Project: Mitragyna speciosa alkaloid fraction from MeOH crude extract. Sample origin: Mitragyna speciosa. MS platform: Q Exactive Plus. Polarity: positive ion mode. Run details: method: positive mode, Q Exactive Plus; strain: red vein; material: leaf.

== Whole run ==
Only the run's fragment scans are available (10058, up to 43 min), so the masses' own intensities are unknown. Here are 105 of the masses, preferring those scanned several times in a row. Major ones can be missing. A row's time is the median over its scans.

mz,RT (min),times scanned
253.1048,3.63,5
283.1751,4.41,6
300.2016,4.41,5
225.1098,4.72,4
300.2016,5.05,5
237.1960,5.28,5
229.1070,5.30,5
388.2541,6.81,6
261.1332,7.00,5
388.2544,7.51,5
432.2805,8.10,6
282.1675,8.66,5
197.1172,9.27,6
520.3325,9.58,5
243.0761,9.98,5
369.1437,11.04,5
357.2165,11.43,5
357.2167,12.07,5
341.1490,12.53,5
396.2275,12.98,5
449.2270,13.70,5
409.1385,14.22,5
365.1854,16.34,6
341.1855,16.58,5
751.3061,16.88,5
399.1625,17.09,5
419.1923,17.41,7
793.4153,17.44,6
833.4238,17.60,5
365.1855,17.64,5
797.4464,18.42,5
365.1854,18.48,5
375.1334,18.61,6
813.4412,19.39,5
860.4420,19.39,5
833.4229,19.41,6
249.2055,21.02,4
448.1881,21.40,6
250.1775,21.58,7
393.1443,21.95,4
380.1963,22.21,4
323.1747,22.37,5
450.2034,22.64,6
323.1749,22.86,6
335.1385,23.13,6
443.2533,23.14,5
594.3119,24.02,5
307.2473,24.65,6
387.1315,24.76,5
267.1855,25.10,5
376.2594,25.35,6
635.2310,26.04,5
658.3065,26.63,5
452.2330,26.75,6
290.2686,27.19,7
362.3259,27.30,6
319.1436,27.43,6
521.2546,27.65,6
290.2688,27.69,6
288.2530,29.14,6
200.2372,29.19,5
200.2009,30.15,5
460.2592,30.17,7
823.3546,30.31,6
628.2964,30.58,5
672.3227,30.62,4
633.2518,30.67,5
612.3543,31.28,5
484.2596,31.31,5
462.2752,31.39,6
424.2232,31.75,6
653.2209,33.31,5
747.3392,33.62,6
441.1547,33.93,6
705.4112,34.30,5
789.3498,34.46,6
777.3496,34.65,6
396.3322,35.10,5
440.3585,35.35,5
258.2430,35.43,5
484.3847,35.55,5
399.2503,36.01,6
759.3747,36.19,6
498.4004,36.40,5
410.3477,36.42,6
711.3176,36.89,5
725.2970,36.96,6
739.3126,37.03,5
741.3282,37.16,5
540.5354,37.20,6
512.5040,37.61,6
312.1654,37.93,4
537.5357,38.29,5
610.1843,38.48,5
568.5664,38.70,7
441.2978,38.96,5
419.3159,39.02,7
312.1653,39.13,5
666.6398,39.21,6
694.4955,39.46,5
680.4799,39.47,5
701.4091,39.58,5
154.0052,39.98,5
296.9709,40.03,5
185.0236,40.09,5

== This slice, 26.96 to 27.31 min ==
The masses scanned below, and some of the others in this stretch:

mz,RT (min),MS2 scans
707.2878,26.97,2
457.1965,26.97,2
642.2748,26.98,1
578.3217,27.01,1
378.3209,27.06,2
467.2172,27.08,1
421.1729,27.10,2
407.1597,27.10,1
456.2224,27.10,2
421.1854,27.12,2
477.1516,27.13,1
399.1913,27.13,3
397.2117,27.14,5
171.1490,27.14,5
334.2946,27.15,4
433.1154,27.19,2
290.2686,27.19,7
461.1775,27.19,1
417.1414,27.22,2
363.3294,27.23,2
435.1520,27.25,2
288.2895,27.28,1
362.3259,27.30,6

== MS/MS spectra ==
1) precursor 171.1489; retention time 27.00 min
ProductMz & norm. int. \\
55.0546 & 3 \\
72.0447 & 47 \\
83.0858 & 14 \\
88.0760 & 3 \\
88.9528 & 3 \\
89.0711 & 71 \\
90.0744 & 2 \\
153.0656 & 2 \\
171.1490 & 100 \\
Likely formula C9H18N2O ([M+H]+, ion C9H19N2O+). (p = 0.89).
Assigned peaks: 55.0546 = C4H7+; 72.0447 = C3H6NO+ (loss of C6H13N); 83.0858 = C6H11+ (loss of C3H8N2O); 89.0711 = C3H9N2O+ (loss of C6H10); 171.1490 = C9H19N2O+ (precursor)
Chance of each structure for C9H18N2O [M+H]+: 3-Cyclohexyl-1,1-dimethylurea, CN(C)C(=O)NC1CCCCC1 14%; something else 86%

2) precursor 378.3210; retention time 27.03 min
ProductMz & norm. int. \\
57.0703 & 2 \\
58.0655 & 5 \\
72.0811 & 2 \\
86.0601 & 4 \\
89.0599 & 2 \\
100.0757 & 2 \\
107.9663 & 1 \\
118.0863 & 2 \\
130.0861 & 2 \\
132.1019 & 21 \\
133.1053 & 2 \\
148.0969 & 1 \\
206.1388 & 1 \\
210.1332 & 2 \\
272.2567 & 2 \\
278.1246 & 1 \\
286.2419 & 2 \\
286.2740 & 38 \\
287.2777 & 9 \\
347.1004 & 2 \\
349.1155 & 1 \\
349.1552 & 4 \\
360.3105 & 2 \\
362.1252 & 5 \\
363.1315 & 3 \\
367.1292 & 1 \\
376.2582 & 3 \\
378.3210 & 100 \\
The ion is C20H44NO5+. (p = 0.97).
Assigned peaks: 57.0703 = C4H9+; 58.0655 = C3H8N+; 72.0811 = C4H10N+; 86.0601 = C4H8NO+; 100.0757 = C5H10NO+; 118.0863 = C5H12NO2+; 130.0861 = C6H12NO2+; 132.1019 = C6H14NO2+; 210.1332 = C8H20NO5+; 286.2740 = C17H36NO2+ (loss of C3H8O3); 360.3105 = C20H42NO4+ (loss of H2O); 378.3210 = C20H44NO5+ (precursor)
Chance of each structure for C20H44NO5 [M]+: CCCCCCCCCCCC[N+](CCO)(CC(O)CO)CC(O)CO (in silico) 20%; something else 80%

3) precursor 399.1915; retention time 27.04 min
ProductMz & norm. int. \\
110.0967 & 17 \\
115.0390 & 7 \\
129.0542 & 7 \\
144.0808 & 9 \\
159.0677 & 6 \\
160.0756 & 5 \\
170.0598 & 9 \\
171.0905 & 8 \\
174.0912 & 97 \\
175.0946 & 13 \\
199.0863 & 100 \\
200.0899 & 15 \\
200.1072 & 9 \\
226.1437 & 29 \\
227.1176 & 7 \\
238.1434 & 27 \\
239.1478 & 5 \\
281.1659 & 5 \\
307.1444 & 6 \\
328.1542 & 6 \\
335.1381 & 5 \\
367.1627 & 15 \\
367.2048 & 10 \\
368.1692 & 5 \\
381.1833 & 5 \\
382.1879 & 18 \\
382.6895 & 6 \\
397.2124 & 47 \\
Likely formula C22H26N2O5 ([M+H]+, ion C22H27N2O5+). (p = 0.96).
Assigned peaks: 110.0967 = C7H12N+; 115.0390 = C5H7O3+; 129.0542 = C6H9O3+; 144.0808 = C10H10N+; 160.0756 = C10H10NO+; 170.0598 = C11H8NO+; 174.0912 = C11H12NO+; 199.0863 = C12H11N2O+; 200.1072 = C13H14NO+; 226.1437 = C12H20NO3+; 227.1176 = C14H15N2O+; 238.1434 = C13H20NO3+; 281.1659 = C18H21N2O+; 307.1444 = C19H19N2O2+ (loss of C3H8O3); 328.1542 = C19H22NO4+ (loss of C3H5NO); 335.1381 = C20H19N2O3+; 381.1833 = C22H25N2O4+ (loss of H2O); 382.1879 = C22H26N2O4+•

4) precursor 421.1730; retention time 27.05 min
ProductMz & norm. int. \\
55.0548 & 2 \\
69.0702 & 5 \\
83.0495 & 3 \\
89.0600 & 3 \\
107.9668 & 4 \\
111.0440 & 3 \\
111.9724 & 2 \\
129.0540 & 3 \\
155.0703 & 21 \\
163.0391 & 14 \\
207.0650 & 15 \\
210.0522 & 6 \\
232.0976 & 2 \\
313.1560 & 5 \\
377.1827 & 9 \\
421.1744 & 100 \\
Likely formula C22H26N2O5 ([M+Na]+, ion C22H26N2NaO5+). This ion alone may not settle the call. (p = 0.90).
Assigned peaks: 55.0548 = C4H7+; 69.0702 = C5H9+; 83.0495 = C5H7O+; 111.0440 = C6H7O2+; 129.0540 = C6H9O3+; 155.0703 = C8H11O3+; 163.0391 = C9H7O3+; 207.0650 = C11H11O4+; 210.0522 = C11H9NNaO2+; 232.0976 = C13H14NO3+; 377.1827 = C21H26N2NaO3+ (loss of CO2); 421.1744 = C22H26N2NaO5+ (precursor)

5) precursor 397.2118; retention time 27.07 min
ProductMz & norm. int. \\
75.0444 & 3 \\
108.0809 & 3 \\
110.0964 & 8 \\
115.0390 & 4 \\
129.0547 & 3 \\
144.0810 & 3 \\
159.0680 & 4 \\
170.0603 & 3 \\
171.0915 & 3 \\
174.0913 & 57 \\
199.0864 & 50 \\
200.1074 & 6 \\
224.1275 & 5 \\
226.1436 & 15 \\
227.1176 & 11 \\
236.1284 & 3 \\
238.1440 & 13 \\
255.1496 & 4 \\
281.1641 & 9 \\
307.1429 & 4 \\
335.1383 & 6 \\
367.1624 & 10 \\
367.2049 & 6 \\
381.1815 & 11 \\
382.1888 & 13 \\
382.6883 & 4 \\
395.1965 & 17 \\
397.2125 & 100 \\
Likely formula C23H28N2O4 ([M+H]+, ion C23H29N2O4+). (p = 0.92).
Assigned peaks: 75.0444 = C3H7O2+; 108.0809 = C7H10N+; 110.0964 = C7H12N+; 115.0390 = C5H7O3+; 129.0547 = C6H9O3+; 144.0810 = C10H10N+; 170.0603 = C11H8NO+; 171.0915 = C11H11N2+; 174.0913 = C11H12NO+; 199.0864 = C12H11N2O+; 200.1074 = C13H14NO+; 224.1275 = C12H18NO3+; 226.1436 = C12H20NO3+; 227.1176 = C14H15N2O+; 236.1284 = C13H18NO3+; 238.1440 = C13H20NO3+; 255.1496 = C16H19N2O+; 281.1641 = C18H21N2O+; 307.1429 = C19H19N2O2+ (loss of C4H10O2); 335.1383 = C20H19N2O3+; 381.1815 = C22H25N2O4+ (loss of CH4); 382.1888 = C22H26N2O4+•; 397.2125 = C23H29N2O4+ (precursor)
Chance of each structure for C23H28N2O4 [M+H]+: Paynantheine, C=CC1CN2CCc3c([nH]c4cccc(OC)c34)C2CC1C(=COC)C(=O)OC 45%; something else 55%

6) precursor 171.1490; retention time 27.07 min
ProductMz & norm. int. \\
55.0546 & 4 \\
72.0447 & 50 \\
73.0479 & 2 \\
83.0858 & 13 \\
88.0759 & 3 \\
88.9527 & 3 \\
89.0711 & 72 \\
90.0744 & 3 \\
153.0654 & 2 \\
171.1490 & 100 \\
Likely formula C9H18N2O ([M+H]+, ion C9H19N2O+). (p = 0.89).
Assigned peaks: 55.0546 = C4H7+; 72.0447 = C3H6NO+ (loss of C6H13N); 83.0858 = C6H11+ (loss of C3H8N2O); 89.0711 = C3H9N2O+ (loss of C6H10); 171.1490 = C9H19N2O+ (precursor)
Chance of each structure for C9H18N2O [M+H]+: 3-Cyclohexyl-1,1-dimethylurea, CN(C)C(=O)NC1CCCCC1 14%; something else 86%

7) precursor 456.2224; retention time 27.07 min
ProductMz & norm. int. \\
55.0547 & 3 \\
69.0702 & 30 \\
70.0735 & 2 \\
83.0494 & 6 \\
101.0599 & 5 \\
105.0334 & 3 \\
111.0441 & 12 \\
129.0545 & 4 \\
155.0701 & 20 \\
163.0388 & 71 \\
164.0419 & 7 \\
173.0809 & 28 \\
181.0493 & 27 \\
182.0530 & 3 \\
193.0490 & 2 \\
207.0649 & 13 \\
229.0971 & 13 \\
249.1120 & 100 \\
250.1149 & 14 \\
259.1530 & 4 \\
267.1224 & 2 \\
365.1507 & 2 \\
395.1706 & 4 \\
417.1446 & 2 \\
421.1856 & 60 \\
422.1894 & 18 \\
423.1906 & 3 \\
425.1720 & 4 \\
Best ion formula, uncertain: C22H34NO9+. (p = 0.56).
Assigned peaks: 69.0702 = C5H9+; 83.0494 = C5H7O+; 101.0599 = C5H9O2+; 111.0441 = C6H7O2+; 155.0701 = C8H11O3+; 163.0388 = C9H7O3+; 173.0809 = C8H13O4+; 181.0493 = C9H9O4+; 207.0649 = C11H11O4+; 249.1120 = C14H17O4+; 259.1530 = C13H23O5+; 421.1856 = C22H29O8+ (loss of H2O + NH3)

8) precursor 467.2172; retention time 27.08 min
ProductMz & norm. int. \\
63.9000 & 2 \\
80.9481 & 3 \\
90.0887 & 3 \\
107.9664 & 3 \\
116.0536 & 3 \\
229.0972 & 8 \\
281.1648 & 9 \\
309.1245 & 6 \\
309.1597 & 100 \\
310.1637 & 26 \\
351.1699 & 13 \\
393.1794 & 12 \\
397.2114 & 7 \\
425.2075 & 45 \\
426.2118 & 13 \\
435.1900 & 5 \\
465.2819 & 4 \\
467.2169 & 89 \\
Tentative formulas, best first: C26H31N2O6+, score 0.58. The first would be C26H30N2O6 as [M+H]+. If C26H31N2O6+: fragments: 435.1900 C25H27N2O5+, 425.2075 C24H29N2O5+, 397.2114 C23H29N2O4+, 393.1794 C23H25N2O4+, 351.1699 C21H23N2O3+, 309.1597 C19H21N2O2+, 309.1245 C18H17N2O3+, 281.1648 C18H21N2O+, 229.0972 C13H13N2O2+. Neutral losses: C2H2O to 425.2075.

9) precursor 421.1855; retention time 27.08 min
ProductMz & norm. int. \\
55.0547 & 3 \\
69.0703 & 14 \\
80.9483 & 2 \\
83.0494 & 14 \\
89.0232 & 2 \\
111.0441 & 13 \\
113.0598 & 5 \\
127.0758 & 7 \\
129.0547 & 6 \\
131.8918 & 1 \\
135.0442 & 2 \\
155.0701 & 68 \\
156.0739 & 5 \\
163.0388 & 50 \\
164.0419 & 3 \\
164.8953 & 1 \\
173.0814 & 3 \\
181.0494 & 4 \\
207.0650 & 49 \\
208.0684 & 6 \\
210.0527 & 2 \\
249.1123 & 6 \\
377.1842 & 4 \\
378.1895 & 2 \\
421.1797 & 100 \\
Fragments with one fitting formula: 127.0758 C7H11O2+, 83.0494 C5H7O+, 69.0703 C5H9+, 55.0547 C4H7+.

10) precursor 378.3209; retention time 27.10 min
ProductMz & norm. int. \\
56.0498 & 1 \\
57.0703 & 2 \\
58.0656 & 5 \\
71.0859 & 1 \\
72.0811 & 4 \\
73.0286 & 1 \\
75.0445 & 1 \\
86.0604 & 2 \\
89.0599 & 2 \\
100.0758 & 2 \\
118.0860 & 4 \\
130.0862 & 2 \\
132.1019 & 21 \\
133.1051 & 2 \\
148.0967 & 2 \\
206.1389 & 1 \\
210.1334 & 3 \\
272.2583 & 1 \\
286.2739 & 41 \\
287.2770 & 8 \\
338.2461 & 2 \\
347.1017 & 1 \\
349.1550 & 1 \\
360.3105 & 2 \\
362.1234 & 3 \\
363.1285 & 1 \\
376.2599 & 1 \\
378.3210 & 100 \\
The ion is C20H44NO5+. (p = 0.97).
Assigned peaks: 57.0703 = C4H9+; 58.0656 = C3H8N+; 72.0811 = C4H10N+; 100.0758 = C5H10NO+; 118.0860 = C5H12NO2+; 130.0862 = C6H12NO2+; 132.1019 = C6H14NO2+; 148.0967 = C6H14NO3+; 210.1334 = C8H20NO5+; 286.2739 = C17H36NO2+ (loss of C3H8O3); 378.3210 = C20H44NO5+ (precursor)
Chance of each structure for C20H44NO5 [M]+: CCCCCCCCCCCC[N+](CCO)(CC(O)CO)CC(O)CO (in silico) 20%; something else 80%

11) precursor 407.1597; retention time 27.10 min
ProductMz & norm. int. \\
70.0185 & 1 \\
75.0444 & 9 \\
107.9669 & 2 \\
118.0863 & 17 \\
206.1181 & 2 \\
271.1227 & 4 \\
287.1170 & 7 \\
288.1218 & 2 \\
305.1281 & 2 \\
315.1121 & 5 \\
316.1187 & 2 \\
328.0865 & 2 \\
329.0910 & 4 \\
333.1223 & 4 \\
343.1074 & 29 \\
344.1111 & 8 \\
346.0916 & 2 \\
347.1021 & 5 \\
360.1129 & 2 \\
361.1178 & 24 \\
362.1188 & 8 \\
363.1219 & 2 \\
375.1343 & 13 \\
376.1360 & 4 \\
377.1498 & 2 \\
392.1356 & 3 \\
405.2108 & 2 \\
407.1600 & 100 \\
Best ion formula, uncertain: C23H23N2O5+. (p = 0.69).
Assigned peaks: 75.0444 = C3H7O2+; 118.0863 = C5H12NO2+; 206.1181 = C12H16NO2+; 271.1227 = C19H15N2+; 287.1170 = C19H15N2O+; 305.1281 = C19H17N2O2+; 315.1121 = C20H15N2O2+ (loss of C3H8O3); 316.1187 = C17H18NO5+ (loss of C6H5N); 329.0910 = C20H13N2O3+; 333.1223 = C20H17N2O3+ (loss of C3H6O2); 343.1074 = C21H15N2O3+; 347.1021 = C20H15N2O4+ (loss of C3H8O); 361.1178 = C21H17N2O4+ (loss of C2H6O); 375.1343 = C22H19N2O4+ (loss of CH4O); 377.1498 = C22H21N2O4+ (loss of CH2O); 392.1356 = C22H20N2O5+•; 407.1600 = C23H23N2O5+ (precursor)

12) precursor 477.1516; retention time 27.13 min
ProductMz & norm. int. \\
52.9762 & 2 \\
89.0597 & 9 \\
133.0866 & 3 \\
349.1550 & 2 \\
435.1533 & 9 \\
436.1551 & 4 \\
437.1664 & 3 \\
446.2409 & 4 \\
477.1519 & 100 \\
Fragments with one fitting formula: 133.0866 C6H13O3+, 89.0597 C4H9O2+. Often a marker: 133.0866 (polyethylene glycol unit), 89.0597 (polyethylene glycol unit); isomers are possible.

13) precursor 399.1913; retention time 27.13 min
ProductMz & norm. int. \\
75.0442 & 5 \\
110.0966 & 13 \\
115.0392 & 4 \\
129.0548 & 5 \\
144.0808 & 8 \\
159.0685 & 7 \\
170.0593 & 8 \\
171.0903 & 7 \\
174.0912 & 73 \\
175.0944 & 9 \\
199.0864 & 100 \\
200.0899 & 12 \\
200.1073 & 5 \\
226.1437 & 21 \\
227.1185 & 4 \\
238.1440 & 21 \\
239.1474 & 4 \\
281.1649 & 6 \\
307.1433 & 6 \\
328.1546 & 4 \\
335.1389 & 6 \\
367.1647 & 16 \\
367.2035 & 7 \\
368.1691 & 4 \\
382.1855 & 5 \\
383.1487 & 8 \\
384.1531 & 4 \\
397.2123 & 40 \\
Likely formula C22H26N2O5 ([M+H]+, ion C22H27N2O5+). (p = 0.96).
Assigned peaks: 75.0442 = C3H7O2+; 110.0966 = C7H12N+; 115.0392 = C5H7O3+; 129.0548 = C6H9O3+; 144.0808 = C10H10N+; 170.0593 = C11H8NO+; 174.0912 = C11H12NO+; 199.0864 = C12H11N2O+; 200.1073 = C13H14NO+; 226.1437 = C12H20NO3+; 238.1440 = C13H20NO3+; 281.1649 = C18H21N2O+; 307.1433 = C19H19N2O2+ (loss of C3H8O3); 328.1546 = C19H22NO4+ (loss of C3H5NO); 335.1389 = C20H19N2O3+; 367.1647 = C21H23N2O4+ (loss of CH4O)

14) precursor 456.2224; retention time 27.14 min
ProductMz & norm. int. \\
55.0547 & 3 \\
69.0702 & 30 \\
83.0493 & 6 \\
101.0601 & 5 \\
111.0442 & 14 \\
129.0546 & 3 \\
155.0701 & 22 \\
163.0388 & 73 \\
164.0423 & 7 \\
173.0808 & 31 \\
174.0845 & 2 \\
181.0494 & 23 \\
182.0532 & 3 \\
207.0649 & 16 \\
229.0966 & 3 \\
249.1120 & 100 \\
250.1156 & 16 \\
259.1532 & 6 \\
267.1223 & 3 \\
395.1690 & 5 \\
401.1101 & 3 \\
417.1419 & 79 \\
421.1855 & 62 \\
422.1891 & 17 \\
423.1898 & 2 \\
Best ion formula, uncertain: C22H34NO9+. (p = 0.56).
Assigned peaks: 69.0702 = C5H9+; 83.0493 = C5H7O+; 101.0601 = C5H9O2+; 111.0442 = C6H7O2+; 155.0701 = C8H11O3+; 163.0388 = C9H7O3+; 173.0808 = C8H13O4+; 181.0494 = C9H9O4+; 207.0649 = C11H11O4+; 249.1120 = C14H17O4+; 259.1532 = C13H23O5+; 395.1690 = C20H27O8+ (loss of C2H7NO); 421.1855 = C22H29O8+ (loss of H2O + NH3)

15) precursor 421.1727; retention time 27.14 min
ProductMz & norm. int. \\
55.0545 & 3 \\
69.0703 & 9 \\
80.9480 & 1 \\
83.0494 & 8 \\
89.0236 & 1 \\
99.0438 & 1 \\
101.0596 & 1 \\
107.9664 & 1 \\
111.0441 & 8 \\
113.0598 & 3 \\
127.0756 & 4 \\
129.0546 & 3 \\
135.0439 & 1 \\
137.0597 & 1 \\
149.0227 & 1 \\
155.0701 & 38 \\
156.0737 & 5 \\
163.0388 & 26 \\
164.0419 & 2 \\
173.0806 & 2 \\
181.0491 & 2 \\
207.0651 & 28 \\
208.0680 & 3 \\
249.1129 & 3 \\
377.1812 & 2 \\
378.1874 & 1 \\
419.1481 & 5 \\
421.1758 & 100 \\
Likely formula C22H26N2O5 ([M+Na]+, ion C22H26N2NaO5+). This ion alone may not settle the call. (p = 0.90).
Assigned peaks: 55.0545 = C4H7+; 69.0703 = C5H9+; 83.0494 = C5H7O+; 111.0441 = C6H7O2+; 113.0598 = C6H9O2+; 127.0756 = C7H11O2+; 129.0546 = C6H9O3+; 155.0701 = C8H11O3+; 163.0388 = C9H7O3+; 173.0806 = C8H13O4+; 181.0491 = C9H9O4+; 207.0651 = C11H11O4+; 249.1129 = C14H17O4+; 421.1758 = C22H26N2NaO5+ (precursor)

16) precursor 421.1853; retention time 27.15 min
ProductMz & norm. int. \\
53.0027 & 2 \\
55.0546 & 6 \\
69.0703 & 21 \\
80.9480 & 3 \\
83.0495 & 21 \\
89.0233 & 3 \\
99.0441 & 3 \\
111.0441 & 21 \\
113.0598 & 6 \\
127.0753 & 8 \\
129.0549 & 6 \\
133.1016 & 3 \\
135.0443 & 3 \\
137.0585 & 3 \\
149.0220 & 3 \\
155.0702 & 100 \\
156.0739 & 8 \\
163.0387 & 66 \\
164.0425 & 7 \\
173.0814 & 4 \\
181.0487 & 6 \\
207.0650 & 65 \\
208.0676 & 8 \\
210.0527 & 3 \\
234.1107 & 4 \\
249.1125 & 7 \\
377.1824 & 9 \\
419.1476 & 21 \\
Fragments with one fitting formula: 129.0549 C6H9O3+, 83.0495 C5H7O+, 69.0703 C5H9+, 55.0546 C4H7+.

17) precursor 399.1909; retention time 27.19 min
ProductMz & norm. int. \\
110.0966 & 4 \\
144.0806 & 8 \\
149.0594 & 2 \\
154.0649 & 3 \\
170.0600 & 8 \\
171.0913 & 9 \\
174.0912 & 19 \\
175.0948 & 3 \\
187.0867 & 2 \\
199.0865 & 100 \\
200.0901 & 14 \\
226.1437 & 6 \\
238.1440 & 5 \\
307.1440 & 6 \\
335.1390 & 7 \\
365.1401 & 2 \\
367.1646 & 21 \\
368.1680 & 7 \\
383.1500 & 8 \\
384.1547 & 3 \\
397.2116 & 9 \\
Likely formula C22H26N2O5 ([M+H]+, ion C22H27N2O5+). (p = 0.95).
Assigned peaks: 144.0806 = C10H10N+; 170.0600 = C11H8NO+; 171.0913 = C11H11N2+; 174.0912 = C11H12NO+; 199.0865 = C12H11N2O+; 226.1437 = C12H20NO3+; 238.1440 = C13H20NO3+; 307.1440 = C19H19N2O2+ (loss of C3H8O3); 335.1390 = C20H19N2O3+; 367.1646 = C21H23N2O4+ (loss of CH4O)

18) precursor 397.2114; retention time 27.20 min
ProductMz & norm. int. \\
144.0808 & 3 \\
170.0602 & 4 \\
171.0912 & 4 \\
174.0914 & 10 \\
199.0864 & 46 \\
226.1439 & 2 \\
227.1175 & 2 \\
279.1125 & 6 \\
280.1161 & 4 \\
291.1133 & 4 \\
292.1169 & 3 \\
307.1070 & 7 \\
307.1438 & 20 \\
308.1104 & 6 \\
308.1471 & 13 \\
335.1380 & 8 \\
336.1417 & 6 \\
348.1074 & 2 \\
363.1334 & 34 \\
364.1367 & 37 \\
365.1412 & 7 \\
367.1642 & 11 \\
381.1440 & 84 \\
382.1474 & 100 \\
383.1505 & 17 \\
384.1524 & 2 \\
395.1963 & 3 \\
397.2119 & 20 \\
The ion is C23H29N2O4+. A better scan would help confirm this. Much of the strong signal is not assigned to this ion.

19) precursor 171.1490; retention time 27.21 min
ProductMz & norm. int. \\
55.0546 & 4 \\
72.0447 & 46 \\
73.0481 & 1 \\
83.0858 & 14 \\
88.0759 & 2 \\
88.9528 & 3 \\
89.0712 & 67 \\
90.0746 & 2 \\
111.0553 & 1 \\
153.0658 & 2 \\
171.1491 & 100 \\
Likely formula C9H18N2O ([M+H]+, ion C9H19N2O+). (p = 0.90).
Assigned peaks: 55.0546 = C4H7+; 72.0447 = C3H6NO+ (loss of C6H13N); 83.0858 = C6H11+ (loss of C3H8N2O); 89.0712 = C3H9N2O+ (loss of C6H10); 171.1491 = C9H19N2O+ (precursor)
Chance of each structure for C9H18N2O [M+H]+: 3-Cyclohexyl-1,1-dimethylurea, CN(C)C(=O)NC1CCCCC1 14%; something else 86%

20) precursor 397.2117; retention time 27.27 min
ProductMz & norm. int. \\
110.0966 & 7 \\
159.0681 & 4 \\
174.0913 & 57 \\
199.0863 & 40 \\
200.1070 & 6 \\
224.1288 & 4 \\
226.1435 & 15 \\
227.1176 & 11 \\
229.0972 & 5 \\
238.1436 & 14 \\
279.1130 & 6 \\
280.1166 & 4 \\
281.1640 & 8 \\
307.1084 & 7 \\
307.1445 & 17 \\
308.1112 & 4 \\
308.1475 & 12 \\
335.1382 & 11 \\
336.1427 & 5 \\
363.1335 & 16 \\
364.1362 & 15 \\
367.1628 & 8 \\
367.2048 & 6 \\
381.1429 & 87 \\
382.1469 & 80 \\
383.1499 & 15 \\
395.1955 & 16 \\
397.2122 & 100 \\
The ion is C23H29N2O4+. A better scan would help confirm this.

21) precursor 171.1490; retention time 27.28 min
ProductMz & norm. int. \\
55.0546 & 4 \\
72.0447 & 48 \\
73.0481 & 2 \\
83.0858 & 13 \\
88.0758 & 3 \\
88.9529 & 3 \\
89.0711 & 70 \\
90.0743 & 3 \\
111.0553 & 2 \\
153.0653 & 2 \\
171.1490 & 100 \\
Likely formula C9H18N2O ([M+H]+, ion C9H19N2O+). (p = 0.89).
Assigned peaks: 55.0546 = C4H7+; 72.0447 = C3H6NO+ (loss of C6H13N); 83.0858 = C6H11+ (loss of C3H8N2O); 89.0711 = C3H9N2O+ (loss of C6H10); 171.1490 = C9H19N2O+ (precursor)
Chance of each structure for C9H18N2O [M+H]+: 3-Cyclohexyl-1,1-dimethylurea, CN(C)C(=O)NC1CCCCC1 14%; something else 86%

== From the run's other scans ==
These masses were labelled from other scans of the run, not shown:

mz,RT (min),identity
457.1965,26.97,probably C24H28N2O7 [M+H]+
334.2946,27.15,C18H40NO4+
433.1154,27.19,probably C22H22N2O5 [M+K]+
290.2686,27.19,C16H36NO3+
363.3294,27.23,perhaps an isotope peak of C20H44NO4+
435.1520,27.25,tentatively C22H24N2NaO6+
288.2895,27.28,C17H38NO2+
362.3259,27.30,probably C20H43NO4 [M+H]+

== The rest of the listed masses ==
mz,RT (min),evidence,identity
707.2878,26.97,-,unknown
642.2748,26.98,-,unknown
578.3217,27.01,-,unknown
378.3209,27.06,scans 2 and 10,C20H44NO5+
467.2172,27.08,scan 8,unknown
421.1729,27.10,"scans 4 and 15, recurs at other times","probably C22H26N2O5 [M+Na]+ (perhaps background, or a peak's tail)"
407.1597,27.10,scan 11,tentatively C23H23N2O5+
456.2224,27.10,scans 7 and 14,tentatively C22H34NO9+
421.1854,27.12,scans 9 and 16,unknown
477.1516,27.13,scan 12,unknown
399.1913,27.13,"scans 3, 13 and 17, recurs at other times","probably C22H26N2O5 [M+H]+ (perhaps background, or a peak's tail)"
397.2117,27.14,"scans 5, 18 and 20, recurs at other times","probably C23H28N2O4 [M+H]+ (perhaps background, or a peak's tail)"
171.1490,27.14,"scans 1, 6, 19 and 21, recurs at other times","probably C9H18N2O [M+H]+ (perhaps background, or a peak's tail)"
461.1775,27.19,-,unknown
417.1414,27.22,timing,probably [M+Na]+ of the molecule that gives 433.1154 (C22H22N2O5)

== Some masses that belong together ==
- At 27.19 min, 2 masses probably come from one molecule, C22H22N2O5: 433.1154 [M+K]+ and 417.1414 [M+Na]+.